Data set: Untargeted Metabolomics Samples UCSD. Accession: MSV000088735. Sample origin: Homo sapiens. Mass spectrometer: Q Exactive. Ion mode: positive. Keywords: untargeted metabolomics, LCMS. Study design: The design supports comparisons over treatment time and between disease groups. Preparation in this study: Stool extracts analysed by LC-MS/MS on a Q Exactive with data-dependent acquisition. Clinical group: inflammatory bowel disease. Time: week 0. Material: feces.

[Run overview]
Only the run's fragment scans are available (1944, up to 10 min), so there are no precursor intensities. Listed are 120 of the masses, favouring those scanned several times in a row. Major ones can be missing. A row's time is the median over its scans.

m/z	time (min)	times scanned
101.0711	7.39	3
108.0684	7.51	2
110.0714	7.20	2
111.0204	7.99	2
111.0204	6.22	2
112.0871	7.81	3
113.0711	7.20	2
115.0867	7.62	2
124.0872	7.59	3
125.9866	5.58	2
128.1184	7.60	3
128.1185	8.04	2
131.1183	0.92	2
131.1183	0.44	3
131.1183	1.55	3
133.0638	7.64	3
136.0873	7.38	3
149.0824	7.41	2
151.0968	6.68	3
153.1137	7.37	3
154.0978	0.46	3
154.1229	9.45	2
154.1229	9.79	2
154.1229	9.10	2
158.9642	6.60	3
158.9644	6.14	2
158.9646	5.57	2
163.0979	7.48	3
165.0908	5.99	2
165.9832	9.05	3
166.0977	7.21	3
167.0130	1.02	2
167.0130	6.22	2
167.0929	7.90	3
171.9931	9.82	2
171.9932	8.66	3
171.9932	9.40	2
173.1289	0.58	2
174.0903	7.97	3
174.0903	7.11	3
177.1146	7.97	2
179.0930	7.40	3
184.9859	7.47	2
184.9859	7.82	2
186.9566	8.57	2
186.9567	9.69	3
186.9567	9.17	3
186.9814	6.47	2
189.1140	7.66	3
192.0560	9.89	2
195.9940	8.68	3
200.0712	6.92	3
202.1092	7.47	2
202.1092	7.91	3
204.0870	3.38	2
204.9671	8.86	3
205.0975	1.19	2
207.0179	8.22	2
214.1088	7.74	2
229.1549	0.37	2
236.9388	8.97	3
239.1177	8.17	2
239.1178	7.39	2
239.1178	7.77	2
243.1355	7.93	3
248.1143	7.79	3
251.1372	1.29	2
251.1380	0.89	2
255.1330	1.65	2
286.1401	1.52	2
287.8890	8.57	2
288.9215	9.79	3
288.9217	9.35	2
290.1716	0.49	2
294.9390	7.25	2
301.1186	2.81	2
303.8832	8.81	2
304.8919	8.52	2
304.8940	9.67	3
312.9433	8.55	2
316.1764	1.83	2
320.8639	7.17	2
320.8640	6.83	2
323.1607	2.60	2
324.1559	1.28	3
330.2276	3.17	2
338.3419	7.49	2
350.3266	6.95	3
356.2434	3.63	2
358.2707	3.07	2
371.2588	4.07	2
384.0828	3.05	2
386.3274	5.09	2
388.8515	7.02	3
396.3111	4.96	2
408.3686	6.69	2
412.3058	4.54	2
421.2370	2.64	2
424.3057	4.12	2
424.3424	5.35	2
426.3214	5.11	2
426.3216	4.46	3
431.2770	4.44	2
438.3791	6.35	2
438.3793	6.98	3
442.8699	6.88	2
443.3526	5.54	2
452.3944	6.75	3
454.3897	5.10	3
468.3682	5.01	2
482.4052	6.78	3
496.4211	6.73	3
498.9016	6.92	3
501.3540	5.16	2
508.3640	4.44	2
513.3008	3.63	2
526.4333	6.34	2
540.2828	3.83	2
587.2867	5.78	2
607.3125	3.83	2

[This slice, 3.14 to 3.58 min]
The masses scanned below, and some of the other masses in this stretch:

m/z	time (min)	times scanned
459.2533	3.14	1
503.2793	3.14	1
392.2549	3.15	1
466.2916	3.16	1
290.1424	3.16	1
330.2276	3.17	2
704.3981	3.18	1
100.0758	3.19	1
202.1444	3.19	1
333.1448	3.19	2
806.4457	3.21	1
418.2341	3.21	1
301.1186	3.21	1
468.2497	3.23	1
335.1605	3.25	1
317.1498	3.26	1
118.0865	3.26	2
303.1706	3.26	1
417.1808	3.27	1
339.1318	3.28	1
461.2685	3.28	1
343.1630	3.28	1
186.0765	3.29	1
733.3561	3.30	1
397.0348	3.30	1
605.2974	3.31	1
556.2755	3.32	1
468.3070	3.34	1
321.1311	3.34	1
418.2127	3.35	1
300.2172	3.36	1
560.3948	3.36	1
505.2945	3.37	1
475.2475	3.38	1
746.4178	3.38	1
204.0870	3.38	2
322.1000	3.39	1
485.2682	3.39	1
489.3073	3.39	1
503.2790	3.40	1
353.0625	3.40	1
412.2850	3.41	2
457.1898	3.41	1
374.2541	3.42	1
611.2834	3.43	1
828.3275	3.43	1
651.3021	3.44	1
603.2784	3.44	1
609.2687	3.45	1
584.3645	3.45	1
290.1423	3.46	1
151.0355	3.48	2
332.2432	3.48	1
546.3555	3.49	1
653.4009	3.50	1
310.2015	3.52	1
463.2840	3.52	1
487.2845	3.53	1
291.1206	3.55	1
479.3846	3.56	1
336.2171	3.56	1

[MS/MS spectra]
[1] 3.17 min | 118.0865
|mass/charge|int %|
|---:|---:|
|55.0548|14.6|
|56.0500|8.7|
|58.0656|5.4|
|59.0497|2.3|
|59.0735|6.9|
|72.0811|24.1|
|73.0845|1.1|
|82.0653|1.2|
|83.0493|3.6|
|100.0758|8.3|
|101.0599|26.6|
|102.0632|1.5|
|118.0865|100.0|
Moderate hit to 5-aminopentanoate, NCCCCC(=O)O; C5H11NO2 as [M+H]+. The formula is firmer than the structure. Ambiguous: 3-Amino-2,2-dimethylpropanoic acid (CC(C)(CN)C(=O)O) fits too. Class: Carboxylic acids and derivatives.
Peaks:
55.0548 = C4H7+ loss of CH5NO2
56.0500 = C3H6N+ loss of C2H6O2
58.0656 = C3H8N+ loss of C2H4O2
59.0497 = C3H7O+ loss of C2H5NO
72.0811 = C4H10N+ loss of CH2O2
82.0653 = C5H8N+ loss of 2 H2O
83.0493 = C5H7O+ loss of H2O + NH3
100.0758 = C5H10NO+ loss of H2O
101.0599 = C5H9O2+ loss of NH3
118.0865 = C5H12NO2+ (precursor)

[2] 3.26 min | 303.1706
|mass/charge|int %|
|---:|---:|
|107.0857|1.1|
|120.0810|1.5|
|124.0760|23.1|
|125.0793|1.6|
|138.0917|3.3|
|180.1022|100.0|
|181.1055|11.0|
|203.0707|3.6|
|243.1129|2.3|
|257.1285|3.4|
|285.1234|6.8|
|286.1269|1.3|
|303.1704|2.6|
Tentative composition C17H23N2O3+. Confidence 0.53.
Peaks:
124.0760 = C7H10NO+
180.1022 = C10H14NO2+
303.1704 = C17H23N2O3+ (precursor)

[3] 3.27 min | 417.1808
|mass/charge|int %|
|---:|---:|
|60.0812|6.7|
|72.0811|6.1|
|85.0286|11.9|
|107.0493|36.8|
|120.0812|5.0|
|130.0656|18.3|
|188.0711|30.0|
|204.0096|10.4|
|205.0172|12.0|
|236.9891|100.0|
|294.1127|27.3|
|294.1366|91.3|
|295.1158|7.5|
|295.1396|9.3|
Tentative composition C25H25N2O4+. Confidence 0.68.
Peaks:
60.0812 = C3H10N+
72.0811 = C4H10N+
85.0286 = C4H5O2+
107.0493 = C7H7O+
120.0812 = C8H10N+
130.0656 = C9H8N+
188.0711 = C11H10NO2+
294.1127 = C18H16NO3+
294.1366 = C18H18N2O2+•

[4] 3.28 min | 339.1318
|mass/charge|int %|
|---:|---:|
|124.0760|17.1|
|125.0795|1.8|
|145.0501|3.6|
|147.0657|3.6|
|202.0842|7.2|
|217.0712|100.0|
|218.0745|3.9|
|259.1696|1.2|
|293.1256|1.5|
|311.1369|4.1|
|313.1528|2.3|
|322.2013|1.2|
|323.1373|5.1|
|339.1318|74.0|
C17H20N2NaO4+; most likely C17H20N2O4 as [M+Na]+. No structure assigned. This ion alone may not settle the call. Confidence 0.80.
Peaks:
124.0760 = C7H10NO+
202.0842 = C10H13NNaO2+
217.0712 = C10H12NNaO3+•
311.1369 = C16H20N2NaO3+ loss of CO
339.1318 = C17H20N2NaO4+ (precursor)

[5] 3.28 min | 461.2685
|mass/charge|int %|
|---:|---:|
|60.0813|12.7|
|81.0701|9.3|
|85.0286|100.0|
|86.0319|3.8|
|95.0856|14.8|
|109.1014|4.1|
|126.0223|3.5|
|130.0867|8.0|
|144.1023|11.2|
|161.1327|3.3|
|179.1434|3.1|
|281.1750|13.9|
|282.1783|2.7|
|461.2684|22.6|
Ranked ion formulas (unconfirmed): C22H41N2O6S+ 0.58. Under C22H41N2O6S+: assigned ions: 281.1750 C16H25O4+, 144.1023 C7H14NO2+, 130.0867 C6H12NO2+, 109.1014 C8H13+, 95.0856 C7H11+, 85.0286 C4H5O2+, 81.0701 C6H9+, 60.0813 C3H10N+.

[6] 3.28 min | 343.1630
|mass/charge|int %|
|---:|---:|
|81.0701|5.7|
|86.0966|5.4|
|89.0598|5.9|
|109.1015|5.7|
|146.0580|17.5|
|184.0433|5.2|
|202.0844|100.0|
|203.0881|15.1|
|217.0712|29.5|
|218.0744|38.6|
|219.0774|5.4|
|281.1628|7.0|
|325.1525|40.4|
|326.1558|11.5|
C17H24N2NaO4+; most likely C17H24N2O4 as [M+Na]+. No structure assigned. Confidence 0.71.
Peaks:
81.0701 = C6H9+
86.0966 = C5H12N+
109.1015 = C8H13+
146.0580 = C7H9NNaO+
202.0844 = C10H13NNaO2+
217.0712 = C10H12NNaO3+•
281.1628 = C16H22N2NaO+ loss of CH2O3
325.1525 = C17H22N2NaO3+ loss of H2O

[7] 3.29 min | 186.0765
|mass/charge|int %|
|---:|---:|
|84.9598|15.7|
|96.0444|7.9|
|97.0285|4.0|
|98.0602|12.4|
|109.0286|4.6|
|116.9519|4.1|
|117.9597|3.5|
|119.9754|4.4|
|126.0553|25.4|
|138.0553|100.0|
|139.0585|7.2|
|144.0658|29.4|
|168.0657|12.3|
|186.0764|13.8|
The ion is C8H12NO4+. Confidence 1.00.
Peaks:
96.0444 = C5H6NO+ loss of C3H6O3
97.0285 = C5H5O2+ loss of C3H7NO2
98.0602 = C5H8NO+ loss of C3H4O3
109.0286 = C6H5O2+ loss of C2H7NO2
126.0553 = C6H8NO2+ loss of C2H4O2
138.0553 = C7H8NO2+ loss of CH4O2
144.0658 = C6H10NO3+ loss of C2H2O
168.0657 = C8H10NO3+ loss of H2O
186.0764 = C8H12NO4+ (precursor)

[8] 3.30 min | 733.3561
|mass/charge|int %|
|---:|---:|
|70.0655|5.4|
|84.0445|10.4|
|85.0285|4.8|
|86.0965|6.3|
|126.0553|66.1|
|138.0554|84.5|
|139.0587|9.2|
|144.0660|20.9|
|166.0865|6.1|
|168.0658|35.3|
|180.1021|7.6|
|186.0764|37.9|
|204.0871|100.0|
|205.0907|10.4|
Low-mass fragments fit 168.0658 C8H10NO3+, 144.0660 C6H10NO3+, 138.0554 C7H8NO2+, 126.0553 C6H8NO2+, 86.0965 C5H12N+, 84.0445 C4H6NO+, 70.0655 C4H8N+.

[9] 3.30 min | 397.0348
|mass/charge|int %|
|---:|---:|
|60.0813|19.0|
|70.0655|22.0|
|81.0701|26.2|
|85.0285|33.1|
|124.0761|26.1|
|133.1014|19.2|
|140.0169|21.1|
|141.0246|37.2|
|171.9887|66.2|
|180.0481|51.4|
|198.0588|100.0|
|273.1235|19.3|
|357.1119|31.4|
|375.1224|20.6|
Low-mass fragments fit 133.1014 C10H13+, 124.0761 C7H10NO+, 85.0285 C4H5O2+, 81.0701 C6H9+, 70.0655 C4H8N+, 60.0813 C3H10N+. Ranked ion formulas (unconfirmed): C15H13N2O9S+ 0.27.

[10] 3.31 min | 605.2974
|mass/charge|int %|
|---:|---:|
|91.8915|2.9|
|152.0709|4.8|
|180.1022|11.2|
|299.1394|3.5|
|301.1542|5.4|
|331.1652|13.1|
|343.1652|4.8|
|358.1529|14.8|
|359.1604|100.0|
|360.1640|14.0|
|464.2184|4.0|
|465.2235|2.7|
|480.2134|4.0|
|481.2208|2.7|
Tentative composition C33H41N4O7+. This scan alone may not settle the call. Confidence 0.65.
Peaks:
152.0709 = C8H10NO2+
180.1022 = C10H14NO2+
301.1542 = C17H21N2O3+
331.1652 = C18H23N2O4+
343.1652 = C19H23N2O4+
358.1529 = C19H22N2O5+•
359.1604 = C19H23N2O5+
464.2184 = C26H30N3O5+

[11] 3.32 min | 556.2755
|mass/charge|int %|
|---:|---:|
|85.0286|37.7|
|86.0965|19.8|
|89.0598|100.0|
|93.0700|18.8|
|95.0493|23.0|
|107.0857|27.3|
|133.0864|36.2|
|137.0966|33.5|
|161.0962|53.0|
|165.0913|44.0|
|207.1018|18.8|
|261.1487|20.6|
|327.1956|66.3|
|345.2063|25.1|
Tentative composition C27H42NO11+. Confidence 0.53.
Peaks:
85.0286 = C4H5O2+
86.0965 = C5H12N+
89.0598 = C4H9O2+
93.0700 = C7H9+
95.0493 = C6H7O+
107.0857 = C8H11+
133.0864 = C6H13O3+
137.0966 = C9H13O+
161.0962 = C11H13O+
165.0913 = C10H13O2+
207.1018 = C12H15O3+
261.1487 = C16H21O3+
327.1956 = C21H27O3+
345.2063 = C21H29O4+

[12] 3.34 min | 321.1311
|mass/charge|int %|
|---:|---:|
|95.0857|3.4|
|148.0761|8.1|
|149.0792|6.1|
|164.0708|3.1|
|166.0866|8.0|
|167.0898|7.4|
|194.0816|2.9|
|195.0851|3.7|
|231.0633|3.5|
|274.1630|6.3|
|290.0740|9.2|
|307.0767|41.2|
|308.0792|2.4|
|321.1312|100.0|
Low-mass fragments fit 95.0857 C7H11+.

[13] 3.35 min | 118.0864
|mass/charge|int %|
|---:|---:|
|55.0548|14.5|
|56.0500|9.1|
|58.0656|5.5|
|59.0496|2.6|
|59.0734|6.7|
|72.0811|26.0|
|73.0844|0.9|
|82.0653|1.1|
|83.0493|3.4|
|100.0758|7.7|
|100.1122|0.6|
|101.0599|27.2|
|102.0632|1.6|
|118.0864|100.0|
C5H11NO2, [M+H]+: 5-aminopentanoate or an isomer (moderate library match). NCCCCC(=O)O The isomer 3-Amino-2,2-dimethylpropanoic acid (CC(C)(CN)C(=O)O) fits about as well. Class: Organic acids and derivatives / Carboxylic acids and derivatives.
Peaks:
55.0548 = C4H7+ loss of CH5NO2
56.0500 = C3H6N+ loss of C2H6O2
58.0656 = C3H8N+ loss of C2H4O2
59.0496 = C3H7O+ loss of C2H5NO
72.0811 = C4H10N+ loss of CH2O2
82.0653 = C5H8N+ loss of 2 H2O
83.0493 = C5H7O+ loss of H2O + NH3
100.0758 = C5H10NO+ loss of H2O
101.0599 = C5H9O2+ loss of NH3
118.0864 = C5H12NO2+ (precursor)

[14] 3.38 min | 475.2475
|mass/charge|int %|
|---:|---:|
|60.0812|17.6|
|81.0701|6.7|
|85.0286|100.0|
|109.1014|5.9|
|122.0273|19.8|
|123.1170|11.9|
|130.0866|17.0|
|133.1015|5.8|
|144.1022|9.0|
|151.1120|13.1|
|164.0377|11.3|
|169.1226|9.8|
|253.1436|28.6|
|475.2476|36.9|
C22H39N2O7S+; most likely C22H38N2O7S as [M+H]+. No structure assigned. Confidence 0.79.
Peaks:
60.0812 = C3H10N+
81.0701 = C6H9+
85.0286 = C4H5O2+
109.1014 = C8H13+
122.0273 = C3H8NO2S+
123.1170 = C9H15+
130.0866 = C6H12NO2+
133.1015 = C10H13+
144.1022 = C7H14NO2+
151.1120 = C10H15O+
164.0377 = C5H10NO3S+
169.1226 = C10H17O2+
253.1436 = C14H21O4+
475.2476 = C22H39N2O7S+ (precursor)
Candidates for C22H38N2O7S [M+H]+, with the chance of each:
CCCCCC=CC(CC(=O)OC(CC(=O)[O-])C[N+](C)(C)C)SCC(NC(C)=O)C(=O)O (in silico) 0.15
other 0.85

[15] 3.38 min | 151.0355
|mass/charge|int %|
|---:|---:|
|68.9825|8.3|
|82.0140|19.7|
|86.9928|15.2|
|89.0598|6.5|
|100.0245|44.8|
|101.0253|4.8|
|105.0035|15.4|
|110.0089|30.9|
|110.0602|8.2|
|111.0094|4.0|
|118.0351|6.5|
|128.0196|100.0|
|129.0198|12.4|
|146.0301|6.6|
Reads as magnesium adduct ion (MgC5H7N2O2+). Confidence 0.79.

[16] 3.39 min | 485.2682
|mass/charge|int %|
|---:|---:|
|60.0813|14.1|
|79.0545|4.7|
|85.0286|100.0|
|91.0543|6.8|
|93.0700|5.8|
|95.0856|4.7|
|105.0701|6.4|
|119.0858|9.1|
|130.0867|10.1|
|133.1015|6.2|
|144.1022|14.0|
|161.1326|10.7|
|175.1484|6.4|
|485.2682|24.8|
Low-mass fragments fit 161.1326 C12H17+, 144.1022 C7H14NO2+, 133.1015 C10H13+, 130.0867 C6H12NO2+, 119.0858 C9H11+, 105.0701 C8H9+, 93.0700 C7H9+, 91.0543 C7H7+, 85.0286 C4H5O2+, 60.0813 C3H10N+. Ranked ion formulas (unconfirmed): C24H41N2O6S+ 0.31.

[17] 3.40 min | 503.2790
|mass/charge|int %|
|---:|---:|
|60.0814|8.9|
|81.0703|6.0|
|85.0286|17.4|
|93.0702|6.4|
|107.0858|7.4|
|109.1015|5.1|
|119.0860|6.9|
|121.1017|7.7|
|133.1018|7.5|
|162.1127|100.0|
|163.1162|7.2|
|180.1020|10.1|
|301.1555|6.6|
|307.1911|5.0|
Low-mass fragments fit 162.1127 C7H16NO3+, 133.1018 C10H13+, 121.1017 C9H13+, 119.0860 C9H11+, 109.1015 C8H13+, 107.0858 C8H11+, 93.0702 C7H9+, 85.0286 C4H5O2+, 81.0703 C6H9+, 60.0814 C3H10N+.

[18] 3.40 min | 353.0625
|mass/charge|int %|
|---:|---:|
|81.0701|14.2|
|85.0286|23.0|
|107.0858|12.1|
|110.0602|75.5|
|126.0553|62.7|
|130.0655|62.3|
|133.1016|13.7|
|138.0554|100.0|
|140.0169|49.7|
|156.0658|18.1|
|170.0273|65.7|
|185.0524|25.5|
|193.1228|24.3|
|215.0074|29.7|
Ranked ion formulas (unconfirmed): C15H17N2O4S2+ 0.74. The first would be C15H16N2O4S2 as [M+H]+. Under C15H17N2O4S2+: assigned ions: 193.1228 C12H17O2+, 170.0273 C7H8NO2S+, 156.0658 C7H10NO3+, 140.0169 C6H6NOS+, 138.0554 C7H8NO2+, 133.1016 C10H13+, 130.0655 C9H8N+, 126.0553 C6H8NO2+, 110.0602 C6H8NO+, 107.0858 C8H11+, 85.0286 C4H5O2+, 81.0701 C6H9+.

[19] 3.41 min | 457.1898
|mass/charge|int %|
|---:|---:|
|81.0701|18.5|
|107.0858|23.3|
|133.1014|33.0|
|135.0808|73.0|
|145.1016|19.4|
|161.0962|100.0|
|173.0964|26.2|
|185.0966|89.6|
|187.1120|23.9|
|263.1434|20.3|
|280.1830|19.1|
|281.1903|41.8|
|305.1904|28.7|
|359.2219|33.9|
Low-mass fragments fit 145.1016 C11H13+, 135.0808 C9H11O+, 133.1014 C10H13+, 107.0858 C8H11+, 81.0701 C6H9+.

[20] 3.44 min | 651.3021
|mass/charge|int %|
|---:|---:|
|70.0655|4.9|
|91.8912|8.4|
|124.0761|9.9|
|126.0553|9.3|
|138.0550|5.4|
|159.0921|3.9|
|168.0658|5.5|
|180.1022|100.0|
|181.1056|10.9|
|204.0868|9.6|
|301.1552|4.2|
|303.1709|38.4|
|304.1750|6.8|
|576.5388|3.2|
Low-mass fragments fit 168.0658 C8H10NO3+, 126.0553 C6H8NO2+, 124.0761 C7H10NO+.

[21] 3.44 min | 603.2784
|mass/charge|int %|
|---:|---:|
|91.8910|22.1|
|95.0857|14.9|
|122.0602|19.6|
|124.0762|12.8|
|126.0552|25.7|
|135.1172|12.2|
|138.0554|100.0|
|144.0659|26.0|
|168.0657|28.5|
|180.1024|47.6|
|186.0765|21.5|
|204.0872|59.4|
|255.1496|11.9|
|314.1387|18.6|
Low-mass fragments fit 168.0657 C8H10NO3+, 144.0659 C6H10NO3+, 138.0554 C7H8NO2+, 135.1172 C10H15+, 126.0552 C6H8NO2+, 124.0762 C7H10NO+, 122.0602 C7H8NO+, 95.0857 C7H11+.

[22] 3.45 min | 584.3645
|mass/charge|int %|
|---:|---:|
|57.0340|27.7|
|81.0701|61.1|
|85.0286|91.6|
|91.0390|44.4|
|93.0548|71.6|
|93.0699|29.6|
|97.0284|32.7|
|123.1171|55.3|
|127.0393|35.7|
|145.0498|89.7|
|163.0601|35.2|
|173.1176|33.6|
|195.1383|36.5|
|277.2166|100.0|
C27H54NO12+; most likely C27H50O12 as [M+NH4]+. No structure assigned. Confidence 0.72.
Peaks:
57.0340 = C3H5O+
81.0701 = C6H9+
85.0286 = C4H5O2+
91.0390 = C3H7O3+
93.0548 = C3H9O3+
93.0699 = C7H9+
97.0284 = C5H5O2+
123.1171 = C9H15+
127.0393 = C6H7O3+
145.0498 = C6H9O4+
163.0601 = C6H11O5+
173.1176 = C9H17O3+
195.1383 = C12H19O2+
277.2166 = C18H29O2+

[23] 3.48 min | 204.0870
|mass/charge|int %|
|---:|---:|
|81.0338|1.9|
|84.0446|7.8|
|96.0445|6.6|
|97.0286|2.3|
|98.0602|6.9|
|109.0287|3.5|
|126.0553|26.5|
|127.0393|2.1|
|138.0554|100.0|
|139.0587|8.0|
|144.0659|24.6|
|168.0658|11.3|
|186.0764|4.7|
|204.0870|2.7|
The ion is C8H14NO5+. Confidence 1.00. Class: Organooxygen compounds.
Peaks:
84.0446 = C4H6NO+
96.0445 = C5H6NO+
98.0602 = C5H8NO+
126.0553 = C6H8NO2+ loss of C2H6O3
138.0554 = C7H8NO2+
144.0659 = C6H10NO3+ loss of C2H4O2
168.0658 = C8H10NO3+ loss of 2 H2O
186.0764 = C8H12NO4+ loss of H2O
204.0870 = C8H14NO5+ (precursor)

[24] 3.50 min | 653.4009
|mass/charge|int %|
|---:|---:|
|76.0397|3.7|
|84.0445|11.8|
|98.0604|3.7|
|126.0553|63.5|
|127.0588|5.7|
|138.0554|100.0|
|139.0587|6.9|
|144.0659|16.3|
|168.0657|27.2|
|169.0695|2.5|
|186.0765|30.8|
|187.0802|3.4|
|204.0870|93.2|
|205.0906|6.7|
Tentatively CC(=O)NC1C(OC2CCC3(C)C(C2)CC(O)C2C3CCC3(C)C(C(C)CCC(=O)NCC(=O)O)CCC23)OC(CO)C(O)C1O or a related isomer (C34H56N2O10, [M+H]+). Confidence 0.50.
Peaks:
84.0445 = C4H6NO+
126.0553 = C6H8NO2+
138.0554 = C7H8NO2+
144.0659 = C6H10NO3+
168.0657 = C8H10NO3+
186.0765 = C8H12NO4+
204.0870 = C8H14NO5+

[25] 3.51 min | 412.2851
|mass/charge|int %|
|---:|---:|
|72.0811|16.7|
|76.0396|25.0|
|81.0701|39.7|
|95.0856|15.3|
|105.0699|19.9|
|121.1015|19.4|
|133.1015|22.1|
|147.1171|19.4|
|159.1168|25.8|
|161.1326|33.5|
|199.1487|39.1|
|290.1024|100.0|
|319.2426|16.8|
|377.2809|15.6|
C26H38NO3+; most likely C26H41NO5 as [M+H-2H2O]+. No structure assigned. Confidence 0.86.
Peaks:
72.0811 = C4H10N+
76.0396 = C2H6NO2+
81.0701 = C6H9+
95.0856 = C7H11+
105.0699 = C8H9+
121.1015 = C9H13+
133.1015 = C10H13+
147.1171 = C11H15+
159.1168 = C12H15+
161.1326 = C12H17+
199.1487 = C15H19+
319.2426 = C24H31+ loss of C2H7NO3

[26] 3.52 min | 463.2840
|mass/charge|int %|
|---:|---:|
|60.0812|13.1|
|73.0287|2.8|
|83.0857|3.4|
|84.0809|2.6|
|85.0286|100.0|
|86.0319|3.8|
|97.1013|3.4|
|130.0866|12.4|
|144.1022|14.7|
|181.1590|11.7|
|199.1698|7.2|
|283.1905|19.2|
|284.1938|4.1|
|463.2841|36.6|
Low-mass fragments fit 144.1022 C7H14NO2+, 130.0866 C6H12NO2+, 85.0286 C4H5O2+, 60.0812 C3H10N+.

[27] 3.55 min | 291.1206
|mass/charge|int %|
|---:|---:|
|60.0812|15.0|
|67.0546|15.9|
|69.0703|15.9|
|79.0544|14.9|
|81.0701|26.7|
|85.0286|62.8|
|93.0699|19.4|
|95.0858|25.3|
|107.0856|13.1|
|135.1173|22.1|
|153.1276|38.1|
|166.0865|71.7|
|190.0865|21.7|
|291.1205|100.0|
Tentative composition C14H20NaO5+. Confidence 0.53.
Peaks:
67.0546 = C5H7+
69.0703 = C5H9+
79.0544 = C6H7+
81.0701 = C6H9+
85.0286 = C4H5O2+
93.0699 = C7H9+
95.0858 = C7H11+
107.0856 = C8H11+
135.1173 = C10H15+
153.1276 = C10H17O+
291.1205 = C14H20NaO5+ (precursor)

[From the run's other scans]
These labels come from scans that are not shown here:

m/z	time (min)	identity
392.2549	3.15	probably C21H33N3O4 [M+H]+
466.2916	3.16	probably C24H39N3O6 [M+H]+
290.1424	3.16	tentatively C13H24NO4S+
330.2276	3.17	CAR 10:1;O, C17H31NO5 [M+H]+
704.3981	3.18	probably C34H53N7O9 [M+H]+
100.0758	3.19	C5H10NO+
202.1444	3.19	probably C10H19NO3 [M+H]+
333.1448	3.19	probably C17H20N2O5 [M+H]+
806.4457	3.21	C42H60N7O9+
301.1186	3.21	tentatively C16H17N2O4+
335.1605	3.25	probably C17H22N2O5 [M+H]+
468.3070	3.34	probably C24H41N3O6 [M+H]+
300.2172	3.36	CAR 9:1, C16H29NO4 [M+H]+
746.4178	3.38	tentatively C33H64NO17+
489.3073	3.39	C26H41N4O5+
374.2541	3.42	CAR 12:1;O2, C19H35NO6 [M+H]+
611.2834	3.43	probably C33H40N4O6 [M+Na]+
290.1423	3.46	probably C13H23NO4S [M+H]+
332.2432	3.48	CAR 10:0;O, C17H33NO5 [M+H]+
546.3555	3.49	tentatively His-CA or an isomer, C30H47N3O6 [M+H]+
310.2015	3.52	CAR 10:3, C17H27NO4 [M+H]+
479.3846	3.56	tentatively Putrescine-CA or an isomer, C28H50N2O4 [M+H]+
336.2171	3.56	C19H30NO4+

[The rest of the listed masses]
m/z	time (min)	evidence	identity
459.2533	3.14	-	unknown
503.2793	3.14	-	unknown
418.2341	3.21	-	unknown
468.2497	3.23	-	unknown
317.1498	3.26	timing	probably [M+H]+ of the molecule that gives 339.1318 (C17H20N2O4)
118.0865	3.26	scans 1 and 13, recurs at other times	tentatively 5-aminopentanoate or an isomer, C5H11NO2 [M+H]+ (perhaps background, or a peak's tail)
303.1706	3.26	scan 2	tentatively C17H23N2O3+
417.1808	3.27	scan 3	tentatively C25H25N2O4+
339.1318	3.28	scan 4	probably C17H20N2O4 [M+Na]+
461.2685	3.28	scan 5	unknown
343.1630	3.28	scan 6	probably C17H24N2O4 [M+Na]+
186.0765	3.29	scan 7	C8H12NO4+
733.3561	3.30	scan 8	unknown
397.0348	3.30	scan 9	unknown
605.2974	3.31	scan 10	tentatively C33H41N4O7+
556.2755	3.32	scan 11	tentatively C27H42NO11+
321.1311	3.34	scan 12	unknown
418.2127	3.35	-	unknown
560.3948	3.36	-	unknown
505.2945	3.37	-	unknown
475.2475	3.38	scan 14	probably C22H38N2O7S [M+H]+
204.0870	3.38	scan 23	C8H14NO5+
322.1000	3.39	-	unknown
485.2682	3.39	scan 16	unknown
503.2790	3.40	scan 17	unknown
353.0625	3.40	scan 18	unknown
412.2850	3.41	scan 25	probably C26H41NO5 [M+H-2H2O]+
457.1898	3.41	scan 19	unknown
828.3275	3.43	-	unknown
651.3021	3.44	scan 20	unknown
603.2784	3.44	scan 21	unknown
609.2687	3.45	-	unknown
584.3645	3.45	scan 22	probably C27H50O12 [M+NH4]+
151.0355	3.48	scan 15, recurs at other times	probably a magnesium adduct ion (perhaps background, or a peak's tail)
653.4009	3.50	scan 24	tentatively CC(=O)NC1C(OC2CCC3(C)C(C2)CC(O)C2C3CCC3(C)C(C(C)CCC(=O)NCC(=O)O)CCC23)OC(CO)C(O)C1O or an isomer, C34H56N2O10 [M+H]+
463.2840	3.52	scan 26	unknown
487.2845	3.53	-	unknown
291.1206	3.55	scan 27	tentatively C14H20NaO5+

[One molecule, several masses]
- At 3.28 min, 2 masses probably come from one molecule, C17H20N2O4: 339.1318 [M+Na]+ and 317.1498 [M+H]+.